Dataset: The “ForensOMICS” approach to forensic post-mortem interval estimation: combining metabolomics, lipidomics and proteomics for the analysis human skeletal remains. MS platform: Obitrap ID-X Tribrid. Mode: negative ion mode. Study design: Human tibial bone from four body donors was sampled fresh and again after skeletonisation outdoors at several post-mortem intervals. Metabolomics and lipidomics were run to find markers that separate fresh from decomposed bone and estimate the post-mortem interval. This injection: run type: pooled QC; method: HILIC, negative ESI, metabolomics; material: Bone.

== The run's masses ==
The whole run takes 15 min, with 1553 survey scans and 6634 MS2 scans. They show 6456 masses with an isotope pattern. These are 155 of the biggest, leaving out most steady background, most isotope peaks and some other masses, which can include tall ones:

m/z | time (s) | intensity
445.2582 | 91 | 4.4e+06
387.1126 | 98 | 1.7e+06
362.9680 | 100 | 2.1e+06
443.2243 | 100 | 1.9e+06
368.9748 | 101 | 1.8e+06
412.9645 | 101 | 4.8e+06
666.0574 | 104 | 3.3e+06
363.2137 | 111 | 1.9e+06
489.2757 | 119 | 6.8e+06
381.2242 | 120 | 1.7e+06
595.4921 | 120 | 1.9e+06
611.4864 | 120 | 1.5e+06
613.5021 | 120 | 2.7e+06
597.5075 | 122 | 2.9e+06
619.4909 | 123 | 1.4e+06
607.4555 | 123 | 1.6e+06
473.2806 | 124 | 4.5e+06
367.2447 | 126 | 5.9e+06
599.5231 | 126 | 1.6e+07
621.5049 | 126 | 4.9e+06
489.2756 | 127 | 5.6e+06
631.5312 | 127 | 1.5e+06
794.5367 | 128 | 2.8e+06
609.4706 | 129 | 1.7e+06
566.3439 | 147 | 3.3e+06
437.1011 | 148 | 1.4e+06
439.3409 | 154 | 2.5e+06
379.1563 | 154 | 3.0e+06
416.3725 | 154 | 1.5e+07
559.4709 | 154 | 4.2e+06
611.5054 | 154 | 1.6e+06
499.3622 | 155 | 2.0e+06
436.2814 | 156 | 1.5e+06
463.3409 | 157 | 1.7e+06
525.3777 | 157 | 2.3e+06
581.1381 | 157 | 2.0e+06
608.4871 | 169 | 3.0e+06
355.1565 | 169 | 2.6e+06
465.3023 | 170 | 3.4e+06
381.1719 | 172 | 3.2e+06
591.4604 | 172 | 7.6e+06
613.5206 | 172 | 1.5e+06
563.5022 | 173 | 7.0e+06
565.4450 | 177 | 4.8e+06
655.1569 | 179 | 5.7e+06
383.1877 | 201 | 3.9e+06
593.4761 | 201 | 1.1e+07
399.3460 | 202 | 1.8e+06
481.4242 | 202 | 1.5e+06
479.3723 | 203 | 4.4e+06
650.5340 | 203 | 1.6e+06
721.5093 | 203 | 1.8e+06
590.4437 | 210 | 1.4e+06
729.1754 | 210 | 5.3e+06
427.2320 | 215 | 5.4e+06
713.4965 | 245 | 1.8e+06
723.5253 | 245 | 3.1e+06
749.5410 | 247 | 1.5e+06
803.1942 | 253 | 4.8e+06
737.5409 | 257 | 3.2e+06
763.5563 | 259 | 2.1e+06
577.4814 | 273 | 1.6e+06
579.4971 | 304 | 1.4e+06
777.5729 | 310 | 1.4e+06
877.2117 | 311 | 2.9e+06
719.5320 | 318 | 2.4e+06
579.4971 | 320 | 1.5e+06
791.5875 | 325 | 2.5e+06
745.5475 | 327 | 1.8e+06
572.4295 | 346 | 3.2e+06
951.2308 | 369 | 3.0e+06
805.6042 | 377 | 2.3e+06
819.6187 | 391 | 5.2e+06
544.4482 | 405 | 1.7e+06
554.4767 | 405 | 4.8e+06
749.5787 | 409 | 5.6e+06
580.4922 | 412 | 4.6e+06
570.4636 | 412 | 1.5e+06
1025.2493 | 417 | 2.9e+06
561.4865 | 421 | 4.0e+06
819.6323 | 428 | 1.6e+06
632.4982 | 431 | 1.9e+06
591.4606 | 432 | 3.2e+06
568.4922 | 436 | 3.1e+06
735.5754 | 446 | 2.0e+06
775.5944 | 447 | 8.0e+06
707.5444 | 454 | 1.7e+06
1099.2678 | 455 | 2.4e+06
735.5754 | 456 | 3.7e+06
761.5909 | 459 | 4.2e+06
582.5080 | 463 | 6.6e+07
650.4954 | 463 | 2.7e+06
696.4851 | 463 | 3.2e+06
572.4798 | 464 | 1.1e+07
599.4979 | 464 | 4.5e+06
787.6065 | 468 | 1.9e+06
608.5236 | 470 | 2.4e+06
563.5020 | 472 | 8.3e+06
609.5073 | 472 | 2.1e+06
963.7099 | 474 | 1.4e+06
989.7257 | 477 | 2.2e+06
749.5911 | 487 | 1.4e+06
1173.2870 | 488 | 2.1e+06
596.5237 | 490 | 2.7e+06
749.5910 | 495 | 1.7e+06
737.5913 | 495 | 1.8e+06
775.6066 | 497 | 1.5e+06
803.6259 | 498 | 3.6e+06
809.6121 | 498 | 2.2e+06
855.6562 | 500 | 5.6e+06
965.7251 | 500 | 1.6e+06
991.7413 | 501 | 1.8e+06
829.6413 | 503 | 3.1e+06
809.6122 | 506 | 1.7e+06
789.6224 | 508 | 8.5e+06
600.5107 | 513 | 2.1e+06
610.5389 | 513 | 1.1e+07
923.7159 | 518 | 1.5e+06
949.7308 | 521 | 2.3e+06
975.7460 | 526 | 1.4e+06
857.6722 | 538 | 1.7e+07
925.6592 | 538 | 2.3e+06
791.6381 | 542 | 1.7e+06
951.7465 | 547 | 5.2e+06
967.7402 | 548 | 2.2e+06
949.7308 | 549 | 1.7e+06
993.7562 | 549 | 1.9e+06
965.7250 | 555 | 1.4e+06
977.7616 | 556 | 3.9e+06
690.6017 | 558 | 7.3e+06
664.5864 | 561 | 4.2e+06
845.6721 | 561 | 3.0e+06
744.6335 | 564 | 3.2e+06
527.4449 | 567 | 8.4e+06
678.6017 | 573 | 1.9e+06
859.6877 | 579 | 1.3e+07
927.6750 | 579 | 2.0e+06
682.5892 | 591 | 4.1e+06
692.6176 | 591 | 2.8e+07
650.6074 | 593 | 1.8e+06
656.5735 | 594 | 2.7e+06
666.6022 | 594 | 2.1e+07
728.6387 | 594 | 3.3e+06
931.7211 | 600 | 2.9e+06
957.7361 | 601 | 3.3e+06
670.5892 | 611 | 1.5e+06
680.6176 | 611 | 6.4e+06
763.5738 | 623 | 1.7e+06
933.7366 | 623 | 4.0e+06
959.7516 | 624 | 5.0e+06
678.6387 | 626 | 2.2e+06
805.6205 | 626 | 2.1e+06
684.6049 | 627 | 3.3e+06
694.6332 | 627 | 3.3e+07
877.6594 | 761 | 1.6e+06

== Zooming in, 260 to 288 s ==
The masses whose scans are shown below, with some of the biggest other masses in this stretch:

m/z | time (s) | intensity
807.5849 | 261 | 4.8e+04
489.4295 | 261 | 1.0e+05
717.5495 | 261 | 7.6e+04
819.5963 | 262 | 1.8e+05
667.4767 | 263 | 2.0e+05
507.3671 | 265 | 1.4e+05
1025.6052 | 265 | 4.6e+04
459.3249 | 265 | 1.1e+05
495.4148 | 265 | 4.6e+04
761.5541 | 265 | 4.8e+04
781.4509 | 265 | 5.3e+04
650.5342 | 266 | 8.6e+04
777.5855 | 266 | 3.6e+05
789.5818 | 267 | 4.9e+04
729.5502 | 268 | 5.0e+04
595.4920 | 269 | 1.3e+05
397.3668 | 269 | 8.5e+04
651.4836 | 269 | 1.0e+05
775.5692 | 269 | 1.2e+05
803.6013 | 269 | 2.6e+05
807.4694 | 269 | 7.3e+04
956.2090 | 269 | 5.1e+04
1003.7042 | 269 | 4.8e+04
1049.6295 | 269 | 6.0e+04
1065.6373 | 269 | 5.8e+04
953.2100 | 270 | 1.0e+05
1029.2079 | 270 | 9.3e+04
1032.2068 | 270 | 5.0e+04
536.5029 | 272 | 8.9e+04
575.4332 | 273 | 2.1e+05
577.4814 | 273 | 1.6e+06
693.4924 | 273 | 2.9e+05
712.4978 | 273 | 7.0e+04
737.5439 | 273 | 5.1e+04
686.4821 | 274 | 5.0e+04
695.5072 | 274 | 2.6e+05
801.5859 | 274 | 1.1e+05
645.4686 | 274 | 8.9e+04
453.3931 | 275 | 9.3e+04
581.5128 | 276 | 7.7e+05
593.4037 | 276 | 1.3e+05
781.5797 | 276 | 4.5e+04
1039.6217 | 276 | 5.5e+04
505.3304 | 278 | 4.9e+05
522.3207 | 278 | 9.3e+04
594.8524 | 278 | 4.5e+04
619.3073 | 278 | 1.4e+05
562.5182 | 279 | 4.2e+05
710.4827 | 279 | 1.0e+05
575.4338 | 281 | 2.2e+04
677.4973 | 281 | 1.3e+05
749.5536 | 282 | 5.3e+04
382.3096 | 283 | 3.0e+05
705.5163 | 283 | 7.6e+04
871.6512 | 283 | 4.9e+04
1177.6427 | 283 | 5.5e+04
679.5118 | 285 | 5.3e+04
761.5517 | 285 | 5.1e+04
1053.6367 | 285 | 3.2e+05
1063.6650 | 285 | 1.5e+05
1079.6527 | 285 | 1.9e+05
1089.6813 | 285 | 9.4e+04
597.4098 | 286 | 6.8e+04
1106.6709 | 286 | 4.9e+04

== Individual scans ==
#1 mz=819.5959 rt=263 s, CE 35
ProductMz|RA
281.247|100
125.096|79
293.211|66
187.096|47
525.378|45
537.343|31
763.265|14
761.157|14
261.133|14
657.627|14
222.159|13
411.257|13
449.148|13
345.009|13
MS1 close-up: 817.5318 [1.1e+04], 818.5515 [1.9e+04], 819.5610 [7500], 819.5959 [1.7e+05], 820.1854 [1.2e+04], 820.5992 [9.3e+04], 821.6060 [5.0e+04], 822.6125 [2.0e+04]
Composition C48H83O10-; not identified further.
Peak formulas, by exact mass:
125.096 C8H13O-
187.096 C9H15O4-
261.133 C12H21O6-
281.247 C18H33O2-
293.211 C18H29O3-
525.378 C30H53O7-
537.343 C30H49O8-

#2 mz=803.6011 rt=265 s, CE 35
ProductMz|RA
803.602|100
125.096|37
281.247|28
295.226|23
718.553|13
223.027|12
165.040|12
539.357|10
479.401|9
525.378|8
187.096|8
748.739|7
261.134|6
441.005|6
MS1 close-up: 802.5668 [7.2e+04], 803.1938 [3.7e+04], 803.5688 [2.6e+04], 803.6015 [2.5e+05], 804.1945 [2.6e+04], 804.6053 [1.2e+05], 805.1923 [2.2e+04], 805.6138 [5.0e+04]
Composition C48H83O9-; not identified further.
Peak formulas, by exact mass:
125.096 C8H13O-
165.040 C5H9O6-
187.096 C9H15O4-
261.134 C12H21O6-
281.247 C18H33O2-
295.226 C18H31O3-
525.378 C30H53O7-
539.357 C30H51O8-
803.602 C48H83O9- precursor

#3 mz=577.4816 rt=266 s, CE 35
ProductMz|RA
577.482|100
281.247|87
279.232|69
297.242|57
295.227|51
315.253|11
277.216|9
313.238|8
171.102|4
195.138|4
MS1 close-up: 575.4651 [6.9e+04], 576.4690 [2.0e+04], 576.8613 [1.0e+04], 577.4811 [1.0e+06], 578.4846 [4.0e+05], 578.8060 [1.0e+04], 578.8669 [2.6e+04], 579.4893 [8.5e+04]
Composition C36H65O5-; not identified further.
Peak formulas, by exact mass:
171.102 C9H15O3-
195.138 C12H19O2-
277.216 C18H29O2-
279.232 C18H31O2-
281.247 C18H33O2-
295.227 C18H31O3-
297.242 C18H33O3-
313.238 C18H33O4-
315.253 C18H35O4-
577.482 C36H65O5- precursor

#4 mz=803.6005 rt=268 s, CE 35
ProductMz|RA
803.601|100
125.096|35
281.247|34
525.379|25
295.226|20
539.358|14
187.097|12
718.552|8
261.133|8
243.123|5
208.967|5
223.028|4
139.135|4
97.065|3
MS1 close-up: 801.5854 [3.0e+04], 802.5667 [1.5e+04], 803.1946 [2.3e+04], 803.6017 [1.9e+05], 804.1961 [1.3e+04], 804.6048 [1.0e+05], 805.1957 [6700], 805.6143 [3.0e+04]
Composition C48H83O9-; not identified further.
Peak formulas, by exact mass:
97.065 C6H9O-
125.096 C8H13O-
187.097 C9H15O4-
243.123 C12H19O5-
261.133 C12H21O6-
281.247 C18H33O2-
295.226 C18H31O3-
525.379 C30H53O7-
539.358 C30H51O8-
803.601 C48H83O9- precursor

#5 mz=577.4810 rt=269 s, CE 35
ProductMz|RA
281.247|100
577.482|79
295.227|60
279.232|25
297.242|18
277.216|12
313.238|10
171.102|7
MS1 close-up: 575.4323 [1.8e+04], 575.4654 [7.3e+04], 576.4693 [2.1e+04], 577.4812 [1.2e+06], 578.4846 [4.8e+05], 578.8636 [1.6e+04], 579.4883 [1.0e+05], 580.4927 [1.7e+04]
Composition C36H65O5-; not identified further.
Peak formulas, by exact mass:
171.102 C9H15O3-
277.216 C18H29O2-
279.232 C18H31O2-
281.247 C18H33O2-
295.227 C18H31O3-
297.242 C18H33O3-
313.238 C18H33O4-
577.482 C36H65O5- precursor

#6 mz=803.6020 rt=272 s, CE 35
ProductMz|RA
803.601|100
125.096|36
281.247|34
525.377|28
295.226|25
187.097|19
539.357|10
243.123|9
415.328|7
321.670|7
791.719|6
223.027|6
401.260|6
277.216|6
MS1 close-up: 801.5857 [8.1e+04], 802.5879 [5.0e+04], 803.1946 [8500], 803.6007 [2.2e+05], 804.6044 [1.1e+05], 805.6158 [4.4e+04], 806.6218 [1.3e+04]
Composition C48H83O9-; not identified further.
Peak formulas, by exact mass:
125.096 C8H13O-
187.097 C9H15O4-
243.123 C12H19O5-
277.216 C18H29O2-
281.247 C18H33O2-
295.226 C18H31O3-
525.377 C30H53O7-
539.357 C30H51O8-
803.601 C48H83O9- precursor

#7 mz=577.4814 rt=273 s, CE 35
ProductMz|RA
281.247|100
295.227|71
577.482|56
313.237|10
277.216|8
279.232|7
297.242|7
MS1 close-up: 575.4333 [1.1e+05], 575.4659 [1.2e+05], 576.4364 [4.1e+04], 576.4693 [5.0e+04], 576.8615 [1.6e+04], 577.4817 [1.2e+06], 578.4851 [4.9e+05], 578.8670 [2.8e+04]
Composition C36H65O5-; not identified further.
Peak formulas, by exact mass:
277.216 C18H29O2-
279.232 C18H31O2-
281.247 C18H33O2-
295.227 C18H31O3-
297.242 C18H33O3-
313.237 C18H33O4-
577.482 C36H65O5- precursor

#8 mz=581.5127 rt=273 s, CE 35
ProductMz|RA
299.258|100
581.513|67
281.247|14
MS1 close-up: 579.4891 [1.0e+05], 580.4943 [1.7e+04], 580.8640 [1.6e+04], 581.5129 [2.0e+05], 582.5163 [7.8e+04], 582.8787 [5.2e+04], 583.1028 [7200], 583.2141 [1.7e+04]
Likely formula C36H70O5 ([M-H]-, ion C36H69O5-).
Peak formulas, by exact mass:
281.247 C18H33O2-
299.258 C18H35O3-
581.513 C36H69O5- precursor

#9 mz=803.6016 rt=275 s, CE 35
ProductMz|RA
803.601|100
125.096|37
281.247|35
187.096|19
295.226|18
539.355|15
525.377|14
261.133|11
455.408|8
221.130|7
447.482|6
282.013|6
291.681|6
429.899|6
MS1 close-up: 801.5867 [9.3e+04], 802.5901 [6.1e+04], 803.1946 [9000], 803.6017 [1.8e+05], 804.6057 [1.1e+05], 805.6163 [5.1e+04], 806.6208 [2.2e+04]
Composition C48H83O9-; not identified further.
Peak formulas, by exact mass:
125.096 C8H13O-
187.096 C9H15O4-
261.133 C12H21O6-
281.247 C18H33O2-
295.226 C18H31O3-
455.408 C28H55O4-
525.377 C30H53O7-
539.355 C30H51O8-
803.601 C48H83O9- precursor

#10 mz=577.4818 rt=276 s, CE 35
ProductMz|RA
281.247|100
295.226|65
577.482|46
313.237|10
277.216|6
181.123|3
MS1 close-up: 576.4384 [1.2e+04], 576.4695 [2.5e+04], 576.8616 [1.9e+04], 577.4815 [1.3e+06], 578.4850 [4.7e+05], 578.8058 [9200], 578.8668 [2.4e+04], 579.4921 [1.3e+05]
Composition C36H65O5-; not identified further.
Peak formulas, by exact mass:
277.216 C18H29O2-
281.247 C18H33O2-
295.226 C18H31O3-
313.237 C18H33O4-
577.482 C36H65O5- precursor

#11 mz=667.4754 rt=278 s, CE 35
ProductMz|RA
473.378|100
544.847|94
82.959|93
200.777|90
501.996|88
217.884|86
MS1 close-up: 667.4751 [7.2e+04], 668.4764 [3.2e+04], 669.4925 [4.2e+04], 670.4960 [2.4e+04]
Ion formula probably C38H67O9-. Another ion of the same compound would help confirm this. Some main peaks are unassigned, so the spectrum may be mixed.

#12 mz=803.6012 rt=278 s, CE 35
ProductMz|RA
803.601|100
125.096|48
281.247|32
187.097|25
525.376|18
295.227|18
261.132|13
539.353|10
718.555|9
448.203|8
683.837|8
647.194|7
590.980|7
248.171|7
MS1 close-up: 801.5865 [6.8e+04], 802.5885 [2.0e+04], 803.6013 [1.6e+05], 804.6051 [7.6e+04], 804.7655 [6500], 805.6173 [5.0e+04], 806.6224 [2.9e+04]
Composition C48H83O9-; not identified further.
Peak formulas, by exact mass:
125.096 C8H13O-
187.097 C9H15O4-
261.132 C12H21O6-
281.247 C18H33O2-
295.227 C18H31O3-
525.376 C30H53O7-
539.353 C30H51O8-
803.601 C48H83O9- precursor

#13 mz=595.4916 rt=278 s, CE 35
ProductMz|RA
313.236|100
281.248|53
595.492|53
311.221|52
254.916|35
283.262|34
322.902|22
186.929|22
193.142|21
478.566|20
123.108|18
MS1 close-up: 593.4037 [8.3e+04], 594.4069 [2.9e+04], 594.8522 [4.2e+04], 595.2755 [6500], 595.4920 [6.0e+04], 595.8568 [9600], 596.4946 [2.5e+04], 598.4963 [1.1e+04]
Ion formula probably C36H67O6-.
Peak formulas, by exact mass:
281.248 C18H33O2-
283.262 C18H35O2-
311.221 C18H31O4-
313.236 C18H33O4-
595.492 C36H67O6- precursor

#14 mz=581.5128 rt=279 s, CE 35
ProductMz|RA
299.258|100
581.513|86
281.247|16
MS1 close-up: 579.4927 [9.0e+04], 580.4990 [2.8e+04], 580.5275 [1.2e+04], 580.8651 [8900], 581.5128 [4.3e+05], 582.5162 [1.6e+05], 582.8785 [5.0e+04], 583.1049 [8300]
Likely formula C36H70O5 ([M-H]-, ion C36H69O5-).
Peak formulas, by exact mass:
281.247 C18H33O2-
299.258 C18H35O3-
581.513 C36H69O5- precursor
Possible structures for C36H70O5 [M-H]- (probability):
12-(12-hydroxyoctadecanoyloxy)octadecanoic acid, CCCCCCC(O)CCCCCCCCCCC(=O)OC(CCCCCC)CCCCCCCCCCC(=O)O, p=10%
12-(7-hydroxyoctadecanoyloxy)octadecanoic acid, CCCCCCCCCCCC(O)CCCCCC(=O)OC(CCCCCC)CCCCCCCCCCC(=O)O, p=9%
2-(12-hydroxyoctadecanoyloxy)octadecanoic acid, CCCCCCCCCCCCCCCCC(OC(=O)CCCCCCCCCCC(O)CCCCCC)C(=O)O, p=8%
4-(12-hydroxyoctadecanoyloxy)octadecanoic acid, CCCCCCCCCCCCCCC(CCC(=O)O)OC(=O)CCCCCCCCCCC(O)CCCCCC, p=3%
17-(17-carboxyheptadecan-2-yloxy)octadecanoic acid, CC(CCCCCCCCCCCCCCCC(=O)O)OC(C)CCCCCCCCCCCCCCCC(=O)O, p=3%
other, p=67%

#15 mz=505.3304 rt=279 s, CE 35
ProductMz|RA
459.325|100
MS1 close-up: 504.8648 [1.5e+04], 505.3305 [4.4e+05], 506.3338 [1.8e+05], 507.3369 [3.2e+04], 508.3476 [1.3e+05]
Composition C33H45O4-; not identified further.
Peak formulas, by exact mass:
459.325 C32H43O2- (CH2O2 lost)

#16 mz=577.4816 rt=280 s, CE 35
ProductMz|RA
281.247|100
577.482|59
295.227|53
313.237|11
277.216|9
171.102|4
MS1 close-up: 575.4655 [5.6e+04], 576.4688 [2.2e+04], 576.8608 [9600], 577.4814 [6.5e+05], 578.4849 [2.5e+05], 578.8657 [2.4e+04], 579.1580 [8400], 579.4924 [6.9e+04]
Composition C36H65O5-; not identified further.
Peak formulas, by exact mass:
277.216 C18H29O2-
281.247 C18H33O2-
295.227 C18H31O3-
313.237 C18H33O4-
577.482 C36H65O5- precursor

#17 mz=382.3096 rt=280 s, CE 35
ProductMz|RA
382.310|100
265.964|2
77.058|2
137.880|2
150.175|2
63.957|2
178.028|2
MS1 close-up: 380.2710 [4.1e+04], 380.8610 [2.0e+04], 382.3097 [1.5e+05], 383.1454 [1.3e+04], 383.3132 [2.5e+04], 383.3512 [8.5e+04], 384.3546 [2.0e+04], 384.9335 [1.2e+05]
Ion formula probably C26H40NO-. This scan alone may not settle the call.

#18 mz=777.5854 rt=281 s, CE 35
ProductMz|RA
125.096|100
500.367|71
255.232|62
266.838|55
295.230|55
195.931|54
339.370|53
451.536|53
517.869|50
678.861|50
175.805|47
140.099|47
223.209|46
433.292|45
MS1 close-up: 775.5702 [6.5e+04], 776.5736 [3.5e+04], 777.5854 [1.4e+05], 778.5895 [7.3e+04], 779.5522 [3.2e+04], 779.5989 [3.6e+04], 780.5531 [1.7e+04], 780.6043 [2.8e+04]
Composition C46H81O9-; not identified further. This scan alone may not settle the call. Some main peaks are unassigned, so the spectrum may be mixed.

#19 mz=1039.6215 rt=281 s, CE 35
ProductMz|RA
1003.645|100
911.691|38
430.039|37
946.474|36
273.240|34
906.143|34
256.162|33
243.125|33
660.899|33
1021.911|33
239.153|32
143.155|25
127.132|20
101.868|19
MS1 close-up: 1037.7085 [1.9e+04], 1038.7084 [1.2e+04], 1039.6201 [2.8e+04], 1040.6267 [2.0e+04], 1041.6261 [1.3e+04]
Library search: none. No formula scored well. Neutral losses: HCl to 1003.645.

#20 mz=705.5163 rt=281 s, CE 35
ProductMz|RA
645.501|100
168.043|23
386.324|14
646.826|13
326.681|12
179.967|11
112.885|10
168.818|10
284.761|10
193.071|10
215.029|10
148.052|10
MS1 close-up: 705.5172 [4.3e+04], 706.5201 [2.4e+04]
Fragments are those of a sphingomyelin. Mass fits SM 31:1;O2, C36H73N2O6P, as [M+HCOO]-. Only the total of carbons and double bonds is known.
Peak formulas, by exact mass:
168.043 C4H11NO4P-
386.324 C22H44NO4-

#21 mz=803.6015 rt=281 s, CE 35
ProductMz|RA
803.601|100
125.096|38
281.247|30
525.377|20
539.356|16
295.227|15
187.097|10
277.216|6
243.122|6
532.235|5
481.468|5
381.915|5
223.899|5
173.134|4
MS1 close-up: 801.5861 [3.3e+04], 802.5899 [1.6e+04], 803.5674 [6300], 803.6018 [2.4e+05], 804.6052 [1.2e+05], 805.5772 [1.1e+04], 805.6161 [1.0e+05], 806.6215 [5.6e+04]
Composition C48H83O9-; not identified further.
Peak formulas, by exact mass:
125.096 C8H13O-
173.134 C13H17-
187.097 C9H15O4-
243.122 C12H19O5-
277.216 C18H29O2-
281.247 C18H33O2-
295.227 C18H31O3-
525.377 C30H53O7-
539.356 C30H51O8-
803.601 C48H83O9- precursor

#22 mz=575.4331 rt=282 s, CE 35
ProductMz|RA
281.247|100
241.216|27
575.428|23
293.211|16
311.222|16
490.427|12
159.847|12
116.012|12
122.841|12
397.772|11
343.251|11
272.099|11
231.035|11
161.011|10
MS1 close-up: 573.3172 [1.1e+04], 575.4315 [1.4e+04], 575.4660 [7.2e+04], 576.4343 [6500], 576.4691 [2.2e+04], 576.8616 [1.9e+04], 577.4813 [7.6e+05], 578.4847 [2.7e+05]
Ion formula probably C35H59O6-. This scan alone may not settle the call. The spectrum may be mixed.
Peak formulas, by exact mass:
241.216 C15H29O2-
281.247 C18H33O2-
293.211 C18H29O3-
311.222 C18H31O4-
575.428 C35H59O6- precursor

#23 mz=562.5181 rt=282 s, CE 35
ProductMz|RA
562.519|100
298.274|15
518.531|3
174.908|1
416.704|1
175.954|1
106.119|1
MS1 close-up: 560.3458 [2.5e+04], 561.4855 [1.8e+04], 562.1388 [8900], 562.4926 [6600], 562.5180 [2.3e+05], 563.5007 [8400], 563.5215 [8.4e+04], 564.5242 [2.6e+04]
Ion formula probably C36H68NO3-. This scan alone may not settle the call.
Peak formulas, by exact mass:
298.274 C18H36NO2-
518.531 C35H68NO- (CO2 lost)
562.519 C36H68NO3- precursor

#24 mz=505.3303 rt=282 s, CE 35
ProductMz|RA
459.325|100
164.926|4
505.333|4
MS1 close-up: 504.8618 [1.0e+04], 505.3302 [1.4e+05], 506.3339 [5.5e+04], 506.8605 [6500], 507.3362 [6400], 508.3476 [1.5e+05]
Composition C33H45O4-; not identified further. This scan alone may not settle the call.
Peak formulas, by exact mass:
459.325 C32H43O2- (CH2O2 lost)
505.333 C33H45O4- precursor

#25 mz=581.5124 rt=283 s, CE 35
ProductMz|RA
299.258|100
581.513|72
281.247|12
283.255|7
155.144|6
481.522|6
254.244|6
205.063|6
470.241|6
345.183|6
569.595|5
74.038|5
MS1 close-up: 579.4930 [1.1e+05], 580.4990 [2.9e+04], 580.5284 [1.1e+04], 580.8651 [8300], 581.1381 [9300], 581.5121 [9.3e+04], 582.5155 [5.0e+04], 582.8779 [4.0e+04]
Ion formula probably C36H69O5-.
Peak formulas, by exact mass:
155.144 C10H19O-
281.247 C18H33O2-
299.258 C18H35O3-
581.513 C36H69O5- precursor
Possible structures for C36H70O5 [M-H]- (probability):
12-(12-hydroxyoctadecanoyloxy)octadecanoic acid, CCCCCCC(O)CCCCCCCCCCC(=O)OC(CCCCCC)CCCCCCCCCCC(=O)O, p=12%
12-(7-hydroxyoctadecanoyloxy)octadecanoic acid, CCCCCCCCCCCC(O)CCCCCC(=O)OC(CCCCCC)CCCCCCCCCCC(=O)O, p=6%
2-(12-hydroxyoctadecanoyloxy)octadecanoic acid, CCCCCCCCCCCCCCCCC(OC(=O)CCCCCCCCCCC(O)CCCCCC)C(=O)O, p=3%
CCCCCCCCC(CCCCCCCCC(=O)O)OC(=O)CCCCCCCCCCC(O)CCCCCC (in silico), p=3%
other, p=76%

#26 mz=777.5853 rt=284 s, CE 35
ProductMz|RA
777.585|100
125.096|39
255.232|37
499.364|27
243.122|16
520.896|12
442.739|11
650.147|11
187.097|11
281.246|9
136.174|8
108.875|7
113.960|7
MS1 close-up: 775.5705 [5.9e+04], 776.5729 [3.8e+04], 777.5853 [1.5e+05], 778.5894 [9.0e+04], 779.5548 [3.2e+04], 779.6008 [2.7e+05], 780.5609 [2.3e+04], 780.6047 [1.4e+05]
Ion formula probably C46H81O9-.
Peak formulas, by exact mass:
125.096 C8H13O-
187.097 C9H15O4-
243.122 C12H19O5-
255.232 C16H31O2-
281.246 C18H33O2-
499.364 C28H51O7-
777.585 C46H81O9- precursor

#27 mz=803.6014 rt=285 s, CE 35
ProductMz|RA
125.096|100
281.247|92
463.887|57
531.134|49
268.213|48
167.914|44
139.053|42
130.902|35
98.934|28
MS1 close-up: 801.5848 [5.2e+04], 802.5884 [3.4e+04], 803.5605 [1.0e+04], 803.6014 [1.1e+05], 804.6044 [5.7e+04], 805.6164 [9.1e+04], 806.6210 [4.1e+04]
Ion formula probably C48H83O9-. Another ion of the same compound would help confirm this. Some main peaks are unassigned, so the spectrum may be mixed.

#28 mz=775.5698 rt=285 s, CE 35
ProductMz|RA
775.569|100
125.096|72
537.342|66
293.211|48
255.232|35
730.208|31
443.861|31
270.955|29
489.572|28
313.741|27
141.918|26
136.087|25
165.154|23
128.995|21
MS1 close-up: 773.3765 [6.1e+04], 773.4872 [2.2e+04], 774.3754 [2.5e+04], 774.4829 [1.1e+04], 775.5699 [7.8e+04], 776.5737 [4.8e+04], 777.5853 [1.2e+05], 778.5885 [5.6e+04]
Composition C46H79O9-; not identified further. This scan alone may not settle the call.

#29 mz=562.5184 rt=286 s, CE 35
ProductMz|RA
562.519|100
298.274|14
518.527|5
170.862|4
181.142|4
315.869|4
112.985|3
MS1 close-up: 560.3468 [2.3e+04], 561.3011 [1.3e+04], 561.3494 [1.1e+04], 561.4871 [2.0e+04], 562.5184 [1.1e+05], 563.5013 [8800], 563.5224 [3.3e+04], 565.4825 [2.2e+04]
Ion formula probably C36H68NO3-. This scan alone may not settle the call.
Peak formulas, by exact mass:
298.274 C18H36NO2-
518.527 C35H68NO- (CO2 lost)
562.519 C36H68NO3- precursor

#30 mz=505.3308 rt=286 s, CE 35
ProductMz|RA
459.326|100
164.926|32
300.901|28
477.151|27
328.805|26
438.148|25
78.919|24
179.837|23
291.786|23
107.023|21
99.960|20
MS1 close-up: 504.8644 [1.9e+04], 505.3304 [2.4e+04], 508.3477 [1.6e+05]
Composition C33H45O4-; not identified further. This scan alone may not settle the call. Some main peaks are unassigned, so the spectrum may be mixed.

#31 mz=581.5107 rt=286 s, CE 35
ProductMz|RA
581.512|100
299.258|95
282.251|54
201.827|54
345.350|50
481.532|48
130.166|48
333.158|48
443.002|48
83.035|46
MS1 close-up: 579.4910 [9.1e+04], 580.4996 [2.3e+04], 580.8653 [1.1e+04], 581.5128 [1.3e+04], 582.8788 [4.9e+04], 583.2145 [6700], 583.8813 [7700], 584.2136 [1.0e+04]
Ion formula probably C36H69O5-. This scan alone may not settle the call.

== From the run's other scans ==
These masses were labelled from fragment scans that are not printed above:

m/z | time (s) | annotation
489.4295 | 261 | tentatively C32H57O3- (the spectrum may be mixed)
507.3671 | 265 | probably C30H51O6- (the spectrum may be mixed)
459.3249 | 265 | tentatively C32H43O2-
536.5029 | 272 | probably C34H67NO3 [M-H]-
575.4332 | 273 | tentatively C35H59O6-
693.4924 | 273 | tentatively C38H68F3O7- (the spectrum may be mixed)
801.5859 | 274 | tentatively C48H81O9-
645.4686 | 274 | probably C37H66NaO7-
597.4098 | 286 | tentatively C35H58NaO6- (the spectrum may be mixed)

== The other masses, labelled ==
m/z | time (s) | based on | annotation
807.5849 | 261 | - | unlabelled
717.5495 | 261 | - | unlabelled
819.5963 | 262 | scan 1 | C48H83O10-
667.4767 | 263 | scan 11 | tentatively C38H67O9- (the spectrum may be mixed)
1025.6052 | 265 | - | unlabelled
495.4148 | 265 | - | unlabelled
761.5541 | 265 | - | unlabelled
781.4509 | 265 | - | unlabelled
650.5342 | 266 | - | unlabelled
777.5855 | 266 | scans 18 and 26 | probably C46H81O9- (the spectrum may be mixed)
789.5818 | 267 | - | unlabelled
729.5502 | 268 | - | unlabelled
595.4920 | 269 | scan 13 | tentatively C36H67O6-
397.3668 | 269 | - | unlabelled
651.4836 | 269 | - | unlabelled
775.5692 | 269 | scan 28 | probably C46H79O9-
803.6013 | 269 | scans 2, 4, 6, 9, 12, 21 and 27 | C48H83O9-
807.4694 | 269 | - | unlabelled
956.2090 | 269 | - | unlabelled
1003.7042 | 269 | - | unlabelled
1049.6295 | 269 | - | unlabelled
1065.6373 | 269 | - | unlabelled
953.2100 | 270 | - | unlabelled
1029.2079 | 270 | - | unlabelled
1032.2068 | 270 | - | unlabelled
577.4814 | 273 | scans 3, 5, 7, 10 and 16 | C36H65O5-
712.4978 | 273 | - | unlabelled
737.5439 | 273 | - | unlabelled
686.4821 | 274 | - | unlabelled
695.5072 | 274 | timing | probably [M+CF3COO]- of the molecule that gives 581.5128 (C36H70O5)
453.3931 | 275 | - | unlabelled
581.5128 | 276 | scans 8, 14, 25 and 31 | probably C36H70O5 [M-H]-
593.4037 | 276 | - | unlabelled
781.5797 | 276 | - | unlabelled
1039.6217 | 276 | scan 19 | unlabelled
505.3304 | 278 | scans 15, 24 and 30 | C33H45O4-
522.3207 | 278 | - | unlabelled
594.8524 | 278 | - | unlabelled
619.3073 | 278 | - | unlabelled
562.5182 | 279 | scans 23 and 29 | tentatively C36H68NO3-
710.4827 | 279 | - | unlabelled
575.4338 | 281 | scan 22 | tentatively C35H59O6- (the spectrum may be mixed)
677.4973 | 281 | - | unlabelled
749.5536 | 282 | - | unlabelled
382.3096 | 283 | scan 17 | tentatively C26H40NO-
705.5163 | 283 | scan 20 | SM 31:1;O2, C36H73N2O6P [M+HCOO]-
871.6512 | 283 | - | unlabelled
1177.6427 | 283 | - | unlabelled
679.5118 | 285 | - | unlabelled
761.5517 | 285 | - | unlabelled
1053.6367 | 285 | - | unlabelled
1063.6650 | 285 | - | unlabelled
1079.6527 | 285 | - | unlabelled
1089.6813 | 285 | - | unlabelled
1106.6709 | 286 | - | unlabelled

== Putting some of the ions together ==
- At 276 s, 2 masses probably come from one molecule, C36H70O5: 581.5128 [M-H]- and 695.5072 [M+CF3COO]-.